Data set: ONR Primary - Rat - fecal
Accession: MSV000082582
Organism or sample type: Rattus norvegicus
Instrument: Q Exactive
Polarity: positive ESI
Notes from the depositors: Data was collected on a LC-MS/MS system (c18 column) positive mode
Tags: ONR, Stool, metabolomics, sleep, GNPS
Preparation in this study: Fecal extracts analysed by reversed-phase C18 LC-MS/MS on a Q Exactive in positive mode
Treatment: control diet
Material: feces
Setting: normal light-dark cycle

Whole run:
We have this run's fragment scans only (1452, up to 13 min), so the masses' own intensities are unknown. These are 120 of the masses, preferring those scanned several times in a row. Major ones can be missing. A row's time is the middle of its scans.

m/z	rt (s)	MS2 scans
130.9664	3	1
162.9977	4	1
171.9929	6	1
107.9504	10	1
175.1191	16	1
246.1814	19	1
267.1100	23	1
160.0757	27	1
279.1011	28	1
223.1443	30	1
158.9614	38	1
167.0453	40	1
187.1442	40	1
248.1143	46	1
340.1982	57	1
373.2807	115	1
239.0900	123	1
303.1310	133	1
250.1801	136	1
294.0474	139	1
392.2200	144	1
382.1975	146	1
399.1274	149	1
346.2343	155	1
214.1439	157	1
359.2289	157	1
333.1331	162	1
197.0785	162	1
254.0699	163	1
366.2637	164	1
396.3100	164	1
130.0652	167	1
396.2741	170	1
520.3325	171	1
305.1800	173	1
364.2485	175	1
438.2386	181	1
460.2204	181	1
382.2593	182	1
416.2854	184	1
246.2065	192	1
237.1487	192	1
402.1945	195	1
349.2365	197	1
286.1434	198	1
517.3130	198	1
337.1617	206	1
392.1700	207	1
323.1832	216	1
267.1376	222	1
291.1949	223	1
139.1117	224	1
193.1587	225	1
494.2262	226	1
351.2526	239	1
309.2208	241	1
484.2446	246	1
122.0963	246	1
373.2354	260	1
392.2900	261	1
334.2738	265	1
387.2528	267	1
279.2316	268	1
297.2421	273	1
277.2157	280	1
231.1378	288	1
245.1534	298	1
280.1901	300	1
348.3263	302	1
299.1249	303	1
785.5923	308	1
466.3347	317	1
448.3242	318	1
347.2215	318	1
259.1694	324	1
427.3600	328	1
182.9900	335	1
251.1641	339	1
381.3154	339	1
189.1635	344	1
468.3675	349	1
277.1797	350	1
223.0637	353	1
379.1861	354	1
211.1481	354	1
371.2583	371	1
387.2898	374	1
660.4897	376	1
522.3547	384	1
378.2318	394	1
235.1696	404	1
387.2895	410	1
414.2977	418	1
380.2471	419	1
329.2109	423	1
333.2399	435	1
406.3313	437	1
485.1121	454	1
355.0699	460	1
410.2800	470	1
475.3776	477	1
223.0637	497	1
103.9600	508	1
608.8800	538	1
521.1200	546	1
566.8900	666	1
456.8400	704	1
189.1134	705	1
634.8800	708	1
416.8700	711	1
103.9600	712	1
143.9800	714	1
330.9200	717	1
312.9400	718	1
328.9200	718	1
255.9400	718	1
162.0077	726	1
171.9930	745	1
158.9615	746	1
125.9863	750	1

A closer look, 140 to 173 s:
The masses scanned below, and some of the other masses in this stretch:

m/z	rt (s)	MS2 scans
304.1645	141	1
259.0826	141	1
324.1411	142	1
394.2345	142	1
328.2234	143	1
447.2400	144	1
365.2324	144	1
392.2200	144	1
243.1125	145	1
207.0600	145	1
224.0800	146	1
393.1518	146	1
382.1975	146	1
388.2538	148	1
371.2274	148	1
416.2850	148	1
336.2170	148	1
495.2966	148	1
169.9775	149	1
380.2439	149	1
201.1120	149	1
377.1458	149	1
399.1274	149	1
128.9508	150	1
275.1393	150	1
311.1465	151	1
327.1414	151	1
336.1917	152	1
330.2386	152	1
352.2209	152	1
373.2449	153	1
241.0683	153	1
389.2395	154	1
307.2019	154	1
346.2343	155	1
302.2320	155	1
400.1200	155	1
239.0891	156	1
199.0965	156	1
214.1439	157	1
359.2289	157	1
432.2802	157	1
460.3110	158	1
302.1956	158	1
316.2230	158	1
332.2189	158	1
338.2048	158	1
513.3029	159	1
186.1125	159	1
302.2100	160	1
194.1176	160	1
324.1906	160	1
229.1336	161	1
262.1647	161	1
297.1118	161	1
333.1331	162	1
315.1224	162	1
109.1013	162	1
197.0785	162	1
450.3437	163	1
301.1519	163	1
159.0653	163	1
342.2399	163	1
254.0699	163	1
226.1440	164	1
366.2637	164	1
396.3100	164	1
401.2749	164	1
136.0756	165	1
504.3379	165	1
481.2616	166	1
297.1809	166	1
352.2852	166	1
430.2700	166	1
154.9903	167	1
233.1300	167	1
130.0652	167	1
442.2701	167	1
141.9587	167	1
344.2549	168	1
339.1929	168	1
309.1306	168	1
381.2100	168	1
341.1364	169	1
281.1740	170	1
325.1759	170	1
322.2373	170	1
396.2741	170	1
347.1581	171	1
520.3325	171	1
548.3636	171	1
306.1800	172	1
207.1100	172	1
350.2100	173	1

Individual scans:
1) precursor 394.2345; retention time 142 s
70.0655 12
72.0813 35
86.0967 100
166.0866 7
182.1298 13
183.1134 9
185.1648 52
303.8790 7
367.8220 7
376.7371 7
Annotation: Likely formula C20H31N3O5 ([M+H]+, ion C20H32N3O5+). Confidence 0.91. Likely class: Polypeptides.
Assigned peaks:
- 70.0655 = C4H8N+
- 72.0813 = C4H10N+
- 86.0967 = C5H12N+
- 166.0866 = C9H12NO2+
- 182.1298 = C9H16N3O+
- 183.1134 = C9H15N2O2+
- 185.1648 = C10H21N2O+
Chance of each structure for C20H31N3O5 [M+H]+:
- Ile-Val-Tyr, CCC(C)C(N)C(=O)NC(C(=O)NC(Cc1ccc(O)cc1)C(=O)O)C(C)C, p=0.06
- Val-Ile-Tyr, CCC(C)C(NC(=O)C(N)C(C)C)C(=O)NC(Cc1ccc(O)cc1)C(=O)O, p=0.05
- something else, p=0.89

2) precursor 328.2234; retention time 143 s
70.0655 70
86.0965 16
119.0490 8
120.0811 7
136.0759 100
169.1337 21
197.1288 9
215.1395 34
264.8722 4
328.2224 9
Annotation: Tentatively Ile-Pro-Val, CCC(C)C(N)C(=O)N1CCCC1C(=O)NC(C(=O)O)C(C)C or a related isomer (C16H29N3O4, [M+H]+). Confidence 0.52.
Assigned peaks:
- 70.0655 = C4H8N+
- 86.0965 = C5H12N+
- 119.0490 = C8H7O+
- 120.0811 = C8H10N+
- 136.0759 = C8H10NO+
- 169.1337 = C9H17N2O+
- 197.1288 = C10H17N2O2+
- 215.1395 = C10H19N2O3+
- 328.2224 = C16H30N3O4+ precursor

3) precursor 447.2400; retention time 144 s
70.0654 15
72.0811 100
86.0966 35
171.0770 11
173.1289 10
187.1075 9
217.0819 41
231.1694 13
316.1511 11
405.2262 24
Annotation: Low-mass fragments fit 173.1289 C8H17N2O2+, 86.0966 C5H12N+, 72.0811 C4H10N+, 70.0654 C4H8N+. Possible markers: 86.0966 (leucine or isoleucine immonium).

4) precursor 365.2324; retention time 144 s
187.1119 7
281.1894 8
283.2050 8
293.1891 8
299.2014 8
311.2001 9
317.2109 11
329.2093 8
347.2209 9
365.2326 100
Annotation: Precursor loses 3 H2O to 311.2001.

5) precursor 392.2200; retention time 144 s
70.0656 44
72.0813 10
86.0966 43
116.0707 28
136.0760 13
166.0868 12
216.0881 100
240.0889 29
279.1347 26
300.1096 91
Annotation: Tentative composition C20H30N3O5+. A better scan would help confirm this.

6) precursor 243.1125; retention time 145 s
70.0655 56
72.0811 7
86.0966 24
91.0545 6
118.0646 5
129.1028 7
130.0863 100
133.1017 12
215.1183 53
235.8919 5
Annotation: The ion is C14H15N2O2+.

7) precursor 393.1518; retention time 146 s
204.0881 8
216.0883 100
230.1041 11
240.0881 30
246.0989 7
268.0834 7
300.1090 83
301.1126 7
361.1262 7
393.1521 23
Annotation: Tentatively COC(=O)NC(C(=O)OC)C(O)Cc1c(C)nc2n(C)c3nc[nH]c3c(=O)n12 (C16H20N6O6, [M+H]+). Confidence 0.67. Likely class: Carboxylic acids and derivatives.
Assigned peaks:
- 204.0881 = C9H10N5O+
- 216.0883 = C10H10N5O+
- 230.1041 = C11H12N5O+
- 246.0989 = C11H12N5O2+
- 268.0834 = C13H10N5O2+
- 300.1090 = C14H14N5O3+
- 361.1262 = C15H17N6O5+
- 393.1521 = C16H21N6O6+ precursor
Chance of each structure for C16H20N6O6 [M+H]+:
- COC(=O)NC(C(=O)OC)C(O)Cc1c(C)nc2n(C)c3nc[nH]c3c(=O)n12, p=0.67
- COC(=O)NC(CC(O)c1c(C)nc2n(C)c3nc[nH]c3c(=O)n12)C(=O)OC (in silico), p=0.03
- something else, p=0.30

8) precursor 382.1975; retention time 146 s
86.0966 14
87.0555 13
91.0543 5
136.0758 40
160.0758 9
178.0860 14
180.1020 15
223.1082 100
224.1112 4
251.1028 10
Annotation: Tentatively Ser-Tyr-Ile, CCC(C)C(NC(=O)C(Cc1ccc(O)cc1)NC(=O)C(N)CO)C(=O)O or a related isomer (C18H27N3O6, [M+H]+). Confidence 0.51.
Assigned peaks:
- 86.0966 = C5H12N+
- 87.0555 = C3H7N2O+
- 91.0543 = C7H7+
- 136.0758 = C8H10NO+
- 160.0758 = C10H10NO+
- 178.0860 = C10H12NO2+
- 180.1020 = C10H14NO2+
- 223.1082 = C11H15N2O3+
- 251.1028 = C12H15N2O4+
Chance of each structure for C18H27N3O6 [M+H]+:
- Ser-Tyr-Leu, CC(C)CC(NC(=O)C(Cc1ccc(O)cc1)NC(=O)C(N)CO)C(=O)O, p=0.07
- Ser-Tyr-Ile, CCC(C)C(NC(=O)C(Cc1ccc(O)cc1)NC(=O)C(N)CO)C(=O)O, p=0.07
- Tyr-Ser-Leu, CC(C)CC(NC(=O)C(CO)NC(=O)C(N)Cc1ccc(O)cc1)C(=O)O, p=0.03
- something else, p=0.83

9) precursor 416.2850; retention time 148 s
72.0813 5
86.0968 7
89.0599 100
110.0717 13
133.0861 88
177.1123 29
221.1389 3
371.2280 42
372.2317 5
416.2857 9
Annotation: Likely formula C18H38O9 ([M+NH4]+, ion C18H42NO9+). Confidence 0.83. Likely class: Organooxygen compounds.
Assigned peaks:
- 89.0599 = C4H9O2+
- 133.0861 = C6H13O3+
- 177.1123 = C8H17O4+
- 371.2280 = C16H35O9+
- 416.2857 = C18H42NO9+ precursor
Chance of each structure for C18H38O9 [M+NH4]+:
- 3,6,9,12,15,18,21,24-octaoxahexacosan-1-ol, CCOCCOCCOCCOCCOCCOCCOCCOCCO, p=0.41
- something else, p=0.59

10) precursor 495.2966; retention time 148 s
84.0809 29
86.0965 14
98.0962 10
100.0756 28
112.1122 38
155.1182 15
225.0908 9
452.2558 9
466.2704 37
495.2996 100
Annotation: Likely formula C28H38N4O4 ([M+H]+, ion C28H39N4O4+). Confidence 0.90.
Assigned peaks:
- 84.0809 = C5H10N+
- 86.0965 = C5H12N+
- 98.0962 = C6H12N+
- 100.0756 = C5H10NO+
- 112.1122 = C7H14N+
- 155.1182 = C8H15N2O+
- 225.0908 = C15H13O2+
- 452.2558 = C26H34N3O4+
- 466.2704 = C27H36N3O4+
- 495.2996 = C28H39N4O4+ precursor
Chance of each structure for C28H38N4O4 [M+H]+:
- O=C1CC2NCCCNCCCCN(CCCN1)C(=O)CCc1ccc(O)c(c1)Oc1ccc2cc1 (in silico), p=0.13
- O=C1CC(c2ccc(O)cc2)NCCCNCCCCN(C(=O)C=Cc2ccc(O)cc2)CCCN1, p=0.03
- something else, p=0.84

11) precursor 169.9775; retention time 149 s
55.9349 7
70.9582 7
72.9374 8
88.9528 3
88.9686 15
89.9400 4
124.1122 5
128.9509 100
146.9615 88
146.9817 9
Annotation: Reads as inorganic or metal-containing ion. Confidence 0.80.

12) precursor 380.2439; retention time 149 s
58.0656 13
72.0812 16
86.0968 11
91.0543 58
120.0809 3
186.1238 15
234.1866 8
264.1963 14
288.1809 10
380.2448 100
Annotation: Tentative composition C21H34NO5+. A better scan would help confirm this. Confidence 0.72.
Assigned peaks:
- 58.0656 = C3H8N+
- 72.0812 = C4H10N+
- 86.0968 = C5H12N+
- 91.0543 = C7H7+
- 120.0809 = C8H10N+
- 234.1866 = C15H24NO+
- 264.1963 = C16H26NO2+
- 288.1809 = C14H26NO5+
- 380.2448 = C21H34NO5+ precursor

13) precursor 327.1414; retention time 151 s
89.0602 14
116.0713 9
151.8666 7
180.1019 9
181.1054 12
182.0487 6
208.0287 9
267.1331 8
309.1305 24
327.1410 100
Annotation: Precursor loses H2O to 309.1305. Low-mass fragments fit 116.0713 C5H10NO2+, 89.0602 C4H9O2+. Possible markers: 89.0602 (polyethylene glycol unit).

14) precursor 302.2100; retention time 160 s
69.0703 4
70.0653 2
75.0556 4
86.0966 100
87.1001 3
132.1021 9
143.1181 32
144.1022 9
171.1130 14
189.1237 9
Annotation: Low-mass fragments fit 144.1022 C7H14NO2+, 132.1021 C6H14NO2+, 86.0966 C5H12N+. Possible markers: 86.0966 (leucine or isoleucine immonium).

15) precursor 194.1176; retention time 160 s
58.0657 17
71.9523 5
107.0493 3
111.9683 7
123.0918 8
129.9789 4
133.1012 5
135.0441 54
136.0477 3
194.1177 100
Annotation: Tentatively (4-carboxyphenyl)methyl-trimethylazanium, C[N+](C)(C)Cc1ccc(C(=O)O)cc1 or a related isomer (C11H16NO2, [M]+). Confidence 0.51.
Assigned peaks:
- 58.0657 = C3H8N+
- 107.0493 = C7H7O+
- 133.1012 = C10H13+
- 135.0441 = C8H7O2+
- 194.1177 = C11H16NO2+ precursor
Chance of each structure for C11H16NO2 [M]+:
- (4-carboxyphenyl)methyl-trimethylazanium, C[N+](C)(C)Cc1ccc(C(=O)O)cc1, p=0.23
- (3-carboxyphenyl)methyl-trimethylazanium, C[N+](C)(C)Cc1cccc(C(=O)O)c1, p=0.06
- something else, p=0.71

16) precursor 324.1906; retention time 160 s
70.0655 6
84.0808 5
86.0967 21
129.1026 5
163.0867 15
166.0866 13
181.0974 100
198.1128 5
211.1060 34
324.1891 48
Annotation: Tentative composition C14H27N3NaO4+. A better scan would help confirm this. Confidence 0.65.
Assigned peaks:
- 70.0655 = C4H8N+
- 84.0808 = C5H10N+
- 86.0967 = C5H12N+
- 129.1026 = C6H13N2O+
- 163.0867 = C9H11N2O+
- 166.0866 = C9H12NO2+
- 181.0974 = C9H13N2O2+
- 198.1128 = C10H16NO3+
- 211.1060 = C8H16N2NaO3+
- 324.1891 = C14H27N3NaO4+ precursor

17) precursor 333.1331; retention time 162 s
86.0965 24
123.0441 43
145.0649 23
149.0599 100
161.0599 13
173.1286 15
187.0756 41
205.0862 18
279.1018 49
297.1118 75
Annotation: Precursor loses 2 H2O to 297.1118, 3 H2O to 279.1018, C6H10O4 to 187.0756. Low-mass fragments fit 86.0965 C5H12N+. Possible markers: 86.0965 (leucine or isoleucine immonium).

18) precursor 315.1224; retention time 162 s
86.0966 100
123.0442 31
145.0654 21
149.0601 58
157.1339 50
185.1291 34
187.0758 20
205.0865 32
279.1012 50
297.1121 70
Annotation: Precursor loses H2O to 297.1121, 2 H2O to 279.1012. Low-mass fragments fit 157.1339 C8H17N2O+, 123.0442 C7H7O2+, 86.0966 C5H12N+. Possible markers: 86.0966 (leucine or isoleucine immonium).

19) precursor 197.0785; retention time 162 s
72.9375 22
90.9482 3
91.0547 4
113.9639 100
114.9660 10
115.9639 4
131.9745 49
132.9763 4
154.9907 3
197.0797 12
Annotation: Reads as inorganic or metal-containing ion. Confidence 0.80.

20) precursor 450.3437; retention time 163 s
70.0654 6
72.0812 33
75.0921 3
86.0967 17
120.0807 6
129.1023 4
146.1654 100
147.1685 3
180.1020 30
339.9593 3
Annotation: Tentative formulas, best first: C24H44N5O3+, score 0.55. The first would be C24H43N5O3 as [M+H]+. Assuming C24H44N5O3+: assigned product ions: 180.1020 C10H14NO2+, 146.1654 C7H20N3+, 129.1023 C6H13N2O+, 120.0807 C8H10N+, 86.0967 C5H12N+, 72.0812 C4H10N+, 70.0654 C4H8N+.

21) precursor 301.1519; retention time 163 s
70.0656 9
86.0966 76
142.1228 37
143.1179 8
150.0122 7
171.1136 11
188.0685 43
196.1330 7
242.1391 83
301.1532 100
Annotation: Likely formula C15H22N2O3 ([M+Na]+, ion C15H22N2NaO3+). A better scan would help confirm this. Confidence 0.76.
Assigned peaks:
- 70.0656 = C4H8N+
- 86.0966 = C5H12N+
- 142.1228 = C8H16NO+
- 143.1179 = C7H15N2O+
- 171.1136 = C8H15N2O2+
- 188.0685 = C9H11NNaO2+
- 196.1330 = C11H18NO2+
- 242.1391 = C13H19N2NaO+•
- 301.1532 = C15H22N2NaO3+ precursor
Chance of each structure for C15H22N2O3 [M+Na]+:
- H-Leu-Phe-OH, CC(C)CC(N)C(=O)NC(Cc1ccccc1)C(=O)O, p=0.05
- H-Ile-Phe, CCC(C)C(N)C(=O)NC(Cc1ccccc1)C(=O)O, p=0.04
- Phenylalanylisoleucine, CCC(C)C(NC(=O)C(N)Cc1ccccc1)C(=O)O, p=0.04
- H-Phe-Leu-OH, CC(C)CC(NC(=O)C(N)Cc1ccccc1)C(=O)O, p=0.03
- something else, p=0.84

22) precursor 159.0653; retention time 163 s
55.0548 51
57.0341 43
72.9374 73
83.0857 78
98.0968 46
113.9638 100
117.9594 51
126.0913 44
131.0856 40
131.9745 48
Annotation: Tentative composition C7H11O4+. A better scan would help confirm this. Some main peaks are unassigned, so the spectrum may be mixed.

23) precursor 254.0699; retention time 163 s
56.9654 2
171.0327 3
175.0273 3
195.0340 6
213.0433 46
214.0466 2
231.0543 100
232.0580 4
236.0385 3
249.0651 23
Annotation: Reads as metal adduct ion. Confidence 0.73.

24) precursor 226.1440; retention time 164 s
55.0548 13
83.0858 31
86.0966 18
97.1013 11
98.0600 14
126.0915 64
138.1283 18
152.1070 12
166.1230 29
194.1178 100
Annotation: Likely formula C12H19NO3 ([M+H]+, ion C12H20NO3+). Confidence 0.88.
Assigned peaks:
- 55.0548 = C4H7+
- 83.0858 = C6H11+
- 86.0966 = C5H12N+
- 97.1013 = C7H13+
- 98.0600 = C5H8NO+
- 126.0915 = C7H12NO+
- 138.1283 = C9H16N+
- 152.1070 = C9H14NO+
- 166.1230 = C10H16NO+
- 194.1178 = C11H16NO2+

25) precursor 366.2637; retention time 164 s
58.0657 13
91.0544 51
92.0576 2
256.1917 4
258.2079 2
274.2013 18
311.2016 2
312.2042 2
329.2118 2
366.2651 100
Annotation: Tentative composition C21H36NO4+. Confidence 0.89.
Assigned peaks:
- 58.0657 = C3H8N+
- 91.0544 = C7H7+
- 256.1917 = C14H26NO3+
- 258.2079 = C14H28NO3+
- 274.2013 = C14H28NO4+
- 366.2651 = C21H36NO4+ precursor

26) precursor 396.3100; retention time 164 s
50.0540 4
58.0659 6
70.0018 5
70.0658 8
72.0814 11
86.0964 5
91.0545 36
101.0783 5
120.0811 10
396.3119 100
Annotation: Tentative composition C23H42NO4+. A better scan would help confirm this. Confidence 0.77.
Assigned peaks:
- 58.0659 = C3H8N+
- 70.0658 = C4H8N+
- 72.0814 = C4H10N+
- 86.0964 = C5H12N+
- 91.0545 = C7H7+
- 120.0811 = C8H10N+
- 396.3119 = C23H42NO4+ precursor

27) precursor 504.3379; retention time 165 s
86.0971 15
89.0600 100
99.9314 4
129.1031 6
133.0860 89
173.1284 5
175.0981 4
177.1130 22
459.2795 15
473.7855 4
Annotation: Tentatively CCOCCOCCOCCOCCOCCOCCOCCOCCOCCOCCO (C22H46O11, [M+NH4]+). Confidence 0.62.
Assigned peaks:
- 89.0600 = C4H9O2+
- 133.0860 = C6H13O3+
- 177.1130 = C8H17O4+
- 459.2795 = C20H43O11+
Chance of each structure for C22H46O11 [M+NH4]+:
- CCOCCOCCOCCOCCOCCOCCOCCOCCOCCOCCO, p=0.62
- OCCOCCOCCOCCOCCCCOCCOCCOCCOCCOCCO, p=0.03
- something else, p=0.35

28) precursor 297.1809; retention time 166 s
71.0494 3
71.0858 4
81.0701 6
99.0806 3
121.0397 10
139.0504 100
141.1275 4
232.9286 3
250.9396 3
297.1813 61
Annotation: Tentative composition C15H25N2O4+. This ion alone may not settle the call. Confidence 0.75.
Assigned peaks:
- 81.0701 = C6H9+
- 121.0397 = C6H5N2O+
- 139.0504 = C6H7N2O2+
- 297.1813 = C15H25N2O4+ precursor

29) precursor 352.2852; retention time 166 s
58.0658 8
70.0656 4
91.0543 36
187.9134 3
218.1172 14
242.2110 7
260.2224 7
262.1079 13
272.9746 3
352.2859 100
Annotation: Tentative composition C21H38NO3+. Confidence 0.64.
Assigned peaks:
- 58.0658 = C3H8N+
- 70.0656 = C4H8N+
- 91.0543 = C7H7+
- 242.2110 = C14H28NO2+
- 260.2224 = C14H30NO3+
- 352.2859 = C21H38NO3+ precursor
Chance of each structure for C21H38NO3 [M]+:
- C[N+](C)(CCCCCCCCC(CO)(CO)CO)Cc1ccccc1 (in silico), p=0.12
- C[N+](C)(CCCCCCCCCC(O)C(O)CO)Cc1ccccc1 (in silico), p=0.03
- something else, p=0.85

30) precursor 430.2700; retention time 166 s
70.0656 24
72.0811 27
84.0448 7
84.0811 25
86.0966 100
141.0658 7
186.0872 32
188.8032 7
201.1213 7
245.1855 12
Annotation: Tentative formulas, best first: C24H36N3O4+, score 0.57. The first would be C24H35N3O4 as [M+H]+. Assuming C24H36N3O4+: fragments: 245.1855 C12H25N2O3+, 186.0872 C7H12N3O3+, 141.0658 C6H9N2O2+, 86.0966 C5H12N+, 84.0811 C5H10N+, 84.0448 C4H6NO+, 72.0811 C4H10N+, 70.0656 C4H8N+.

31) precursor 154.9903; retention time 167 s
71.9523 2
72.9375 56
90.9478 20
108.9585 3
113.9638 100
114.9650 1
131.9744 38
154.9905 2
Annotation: Reads as inorganic or metal-containing ion. Confidence 0.80.

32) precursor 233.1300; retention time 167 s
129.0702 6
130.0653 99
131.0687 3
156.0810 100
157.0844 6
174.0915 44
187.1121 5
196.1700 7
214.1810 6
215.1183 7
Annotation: Tentatively N-acetyl-l-tryptophanol, CC(=O)NC(CO)Cc1c[nH]c2ccccc12 (C13H16N2O2, [M+H]+). Confidence 0.62. Likely class: Indoles and derivatives.
Assigned peaks:
- 129.0702 = C10H9+
- 130.0653 = C9H8N+
- 156.0810 = C11H10N+
- 174.0915 = C11H12NO+
- 215.1183 = C13H15N2O+
Chance of each structure for C13H16N2O2 [M+H]+:
- N-acetyl-l-tryptophanol, CC(=O)NC(CO)Cc1c[nH]c2ccccc12, p=0.62
- something else, p=0.38

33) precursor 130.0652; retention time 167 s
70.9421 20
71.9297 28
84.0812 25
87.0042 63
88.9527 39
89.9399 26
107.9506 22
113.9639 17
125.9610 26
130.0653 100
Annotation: The ion is C9H8N+. This ion alone may not settle the call. Some main peaks are unassigned, so the spectrum may be mixed.

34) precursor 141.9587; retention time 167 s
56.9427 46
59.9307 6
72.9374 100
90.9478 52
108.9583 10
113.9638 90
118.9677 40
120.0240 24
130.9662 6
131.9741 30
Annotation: Reads as inorganic or metal-containing ion. Confidence 0.80.

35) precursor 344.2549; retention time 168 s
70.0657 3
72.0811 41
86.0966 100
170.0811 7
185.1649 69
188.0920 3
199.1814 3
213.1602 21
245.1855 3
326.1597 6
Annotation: Likely formula C17H33N3O4 ([M+H]+, ion C17H34N3O4+). Confidence 0.98. Likely class: Polypeptides.
Assigned peaks:
- 72.0811 = C4H10N+
- 86.0966 = C5H12N+
- 170.0811 = C8H12NO3+
- 185.1649 = C10H21N2O+
- 213.1602 = C11H21N2O2+
Chance of each structure for C17H33N3O4 [M+H]+:
- Val-Ile-Ile, CCC(C)C(NC(=O)C(NC(=O)C(N)C(C)C)C(C)CC)C(=O)O, p=0.06
- Val-Ile-Leu, CCC(C)C(NC(=O)C(N)C(C)C)C(=O)NC(CC(C)C)C(=O)O, p=0.04
- Val-Leu-Ile, CCC(C)C(NC(=O)C(CC(C)C)NC(=O)C(N)C(C)C)C(=O)O, p=0.03
- something else, p=0.87

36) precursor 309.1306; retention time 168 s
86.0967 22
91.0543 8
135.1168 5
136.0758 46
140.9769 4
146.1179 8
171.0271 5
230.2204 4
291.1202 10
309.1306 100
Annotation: Precursor loses H2O to 291.1202. Low-mass fragments fit 146.1179 C7H16NO2+, 135.1168 C10H15+, 91.0543 C7H7+, 86.0967 C5H12N+. Possible markers: 91.0543 (benzyl or tropylium), 86.0967 (leucine or isoleucine immonium). Tentative formulas, best first: C11H21N2O8+, score 0.10.

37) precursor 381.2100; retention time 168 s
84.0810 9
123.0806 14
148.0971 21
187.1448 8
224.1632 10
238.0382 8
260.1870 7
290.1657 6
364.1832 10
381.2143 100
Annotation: Precursor loses NH3 to 364.1832. Low-mass fragments fit 148.0971 C6H14NO3+, 123.0806 C8H11O+, 84.0810 C5H10N+. Possible markers: 84.0810 (lysine or pipecolate immonium). Tentative formulas, best first: C16H30N4NaO5+, score 0.48.

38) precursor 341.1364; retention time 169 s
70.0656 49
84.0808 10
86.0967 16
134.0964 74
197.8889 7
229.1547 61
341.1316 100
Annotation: Low-mass fragments fit 134.0964 C9H12N+, 86.0967 C5H12N+, 84.0808 C5H10N+, 70.0656 C4H8N+. Possible markers: 86.0967 (leucine or isoleucine immonium), 70.0656 (proline immonium). Tentative formulas, best first: C12H25N2O7S+, score 0.11.

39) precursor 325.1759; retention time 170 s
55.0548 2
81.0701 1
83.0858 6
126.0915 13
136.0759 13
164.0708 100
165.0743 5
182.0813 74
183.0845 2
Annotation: Tentative composition C16H25N2O5+. This spectrum alone may not be enough to confirm it. Confidence 0.72.
Assigned peaks:
- 83.0858 = C6H11+
- 126.0915 = C7H12NO+
- 136.0759 = C8H10NO+
- 164.0708 = C9H10NO2+
- 182.0813 = C9H12NO3+

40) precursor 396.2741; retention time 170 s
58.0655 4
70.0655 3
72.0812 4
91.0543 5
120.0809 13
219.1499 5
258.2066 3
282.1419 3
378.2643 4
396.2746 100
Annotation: Tentative composition C22H38NO5+. Confidence 0.71.
Assigned peaks:
- 58.0655 = C3H8N+
- 70.0655 = C4H8N+
- 72.0812 = C4H10N+
- 91.0543 = C7H7+
- 120.0809 = C8H10N+
- 258.2066 = C14H28NO3+
- 378.2643 = C22H36NO4+
- 396.2746 = C22H38NO5+ precursor

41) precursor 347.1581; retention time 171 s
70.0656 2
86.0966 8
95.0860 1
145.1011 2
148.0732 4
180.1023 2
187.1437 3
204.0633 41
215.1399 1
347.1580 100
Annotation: Low-mass fragments fit 86.0966 C5H12N+. Possible markers: 86.0966 (leucine or isoleucine immonium). Tentative formulas, best first: C16H24N2NaO5+, score 0.09.

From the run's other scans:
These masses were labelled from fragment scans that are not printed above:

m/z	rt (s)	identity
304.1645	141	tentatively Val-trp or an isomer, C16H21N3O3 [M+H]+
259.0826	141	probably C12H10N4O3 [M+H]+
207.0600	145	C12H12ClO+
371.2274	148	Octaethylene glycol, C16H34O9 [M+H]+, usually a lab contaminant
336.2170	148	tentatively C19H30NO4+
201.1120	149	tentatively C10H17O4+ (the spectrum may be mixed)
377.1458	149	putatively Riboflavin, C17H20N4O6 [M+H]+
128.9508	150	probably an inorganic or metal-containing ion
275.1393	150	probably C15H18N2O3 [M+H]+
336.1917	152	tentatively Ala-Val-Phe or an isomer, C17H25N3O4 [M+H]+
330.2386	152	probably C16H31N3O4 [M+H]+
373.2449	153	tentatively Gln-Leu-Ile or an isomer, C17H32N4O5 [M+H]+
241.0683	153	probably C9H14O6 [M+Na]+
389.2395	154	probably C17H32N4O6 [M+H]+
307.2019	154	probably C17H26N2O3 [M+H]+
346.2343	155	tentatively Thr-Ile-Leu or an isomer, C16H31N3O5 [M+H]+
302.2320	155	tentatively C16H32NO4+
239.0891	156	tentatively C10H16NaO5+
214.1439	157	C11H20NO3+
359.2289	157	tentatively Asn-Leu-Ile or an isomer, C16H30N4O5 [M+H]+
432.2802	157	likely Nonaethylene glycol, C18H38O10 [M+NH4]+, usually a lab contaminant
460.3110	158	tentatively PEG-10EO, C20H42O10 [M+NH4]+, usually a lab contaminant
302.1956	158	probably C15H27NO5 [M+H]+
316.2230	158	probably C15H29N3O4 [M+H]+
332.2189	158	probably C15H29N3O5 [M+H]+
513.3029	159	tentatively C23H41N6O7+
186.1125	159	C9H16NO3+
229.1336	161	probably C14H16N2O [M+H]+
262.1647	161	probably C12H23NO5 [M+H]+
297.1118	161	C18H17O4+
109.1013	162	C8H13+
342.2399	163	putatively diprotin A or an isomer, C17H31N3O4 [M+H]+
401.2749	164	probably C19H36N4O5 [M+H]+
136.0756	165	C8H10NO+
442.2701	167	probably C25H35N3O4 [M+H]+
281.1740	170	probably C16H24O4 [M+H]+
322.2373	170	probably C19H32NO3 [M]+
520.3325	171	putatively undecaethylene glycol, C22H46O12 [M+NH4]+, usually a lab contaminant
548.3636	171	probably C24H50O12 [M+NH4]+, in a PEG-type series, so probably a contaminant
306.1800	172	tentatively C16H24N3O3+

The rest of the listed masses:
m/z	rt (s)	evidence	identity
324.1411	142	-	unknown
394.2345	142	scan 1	probably C20H31N3O5 [M+H]+
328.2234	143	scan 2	tentatively Ile-Pro-Val or an isomer, C16H29N3O4 [M+H]+
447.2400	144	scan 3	unknown
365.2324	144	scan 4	unknown
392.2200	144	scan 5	tentatively C20H30N3O5+
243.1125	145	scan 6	probably C14H15N2O2+
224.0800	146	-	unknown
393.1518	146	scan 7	tentatively COC(=O)NC(C(=O)OC)C(O)Cc1c(C)nc2n(C)c3nc[nH]c3c(=O)n12, C16H20N6O6 [M+H]+
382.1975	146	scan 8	tentatively Ser-Tyr-Ile or an isomer, C18H27N3O6 [M+H]+
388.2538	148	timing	probably [M+NH4]+ of the molecule that gives 371.2274 (Octaethylene glycol), usually a lab contaminant
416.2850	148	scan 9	probably C18H38O9 [M+NH4]+, in a PEG-type series, so probably a contaminant
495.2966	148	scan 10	probably C28H38N4O4 [M+H]+
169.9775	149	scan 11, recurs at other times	probably an inorganic or metal-containing ion (perhaps background, or a peak's tail)
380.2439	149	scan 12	tentatively C21H34NO5+
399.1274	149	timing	probably [M+Na]+ of the molecule that gives 377.1458 (putatively Riboflavin)
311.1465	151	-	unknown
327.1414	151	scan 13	unknown
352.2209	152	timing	probably [M+Na]+ of the molecule that gives 330.2386 (C16H31N3O4)
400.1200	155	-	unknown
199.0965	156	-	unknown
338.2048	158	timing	probably [M+Na]+ of the molecule that gives 316.2230 (C15H29N3O4)
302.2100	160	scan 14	unknown
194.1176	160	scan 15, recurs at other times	tentatively (4-carboxyphenyl)methyl-trimethylazanium or an isomer, C11H16NO2 [M]+, usually a lab contaminant (perhaps background, or a peak's tail)
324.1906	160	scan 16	tentatively C14H27N3NaO4+
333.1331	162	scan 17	unknown
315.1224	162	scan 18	unknown
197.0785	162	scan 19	probably an inorganic or metal-containing ion
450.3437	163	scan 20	unknown
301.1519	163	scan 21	probably C15H22N2O3 [M+Na]+
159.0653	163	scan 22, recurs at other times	tentatively C7H11O4+ (the spectrum may be mixed) (perhaps background, or a peak's tail)
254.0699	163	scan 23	probably a metal adduct ion
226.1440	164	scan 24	probably C12H19NO3 [M+H]+
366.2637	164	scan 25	tentatively C21H36NO4+
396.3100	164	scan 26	tentatively C23H42NO4+
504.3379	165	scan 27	tentatively CCOCCOCCOCCOCCOCCOCCOCCOCCOCCOCCO, C22H46O11 [M+NH4]+, usually a lab contaminant
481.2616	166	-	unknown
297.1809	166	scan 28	tentatively C15H25N2O4+
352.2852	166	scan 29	tentatively C21H38NO3+
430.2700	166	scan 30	unknown
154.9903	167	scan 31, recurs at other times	probably an inorganic or metal-containing ion (perhaps background, or a peak's tail)
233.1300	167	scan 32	tentatively N-acetyl-l-tryptophanol, C13H16N2O2 [M+H]+
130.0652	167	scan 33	probably C9H8N+ (the spectrum may be mixed)
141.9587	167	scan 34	probably an inorganic or metal-containing ion
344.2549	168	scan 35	probably C17H33N3O4 [M+H]+
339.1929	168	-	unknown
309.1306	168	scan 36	unknown
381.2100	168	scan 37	unknown
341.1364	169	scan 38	unknown
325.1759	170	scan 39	tentatively C16H25N2O5+
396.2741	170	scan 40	tentatively C22H38NO5+
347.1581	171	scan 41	unknown
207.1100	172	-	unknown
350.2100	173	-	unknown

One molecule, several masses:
- At 148 s, 2 masses probably come from one molecule, Octaethylene glycol (C16H34O9), usually a lab contaminant: 371.2274 [M+H]+ and 388.2538 [M+NH4]+.
- At 149 s, 2 masses probably come from one molecule, putatively Riboflavin (C17H20N4O6): 377.1458 [M+H]+ and 399.1274 [M+Na]+.
- At 152 s, 2 masses probably come from one molecule, C16H31N3O4: 330.2386 [M+H]+ and 352.2209 [M+Na]+.
- At 158 s, 2 masses probably come from one molecule, C15H29N3O4: 316.2230 [M+H]+ and 338.2048 [M+Na]+.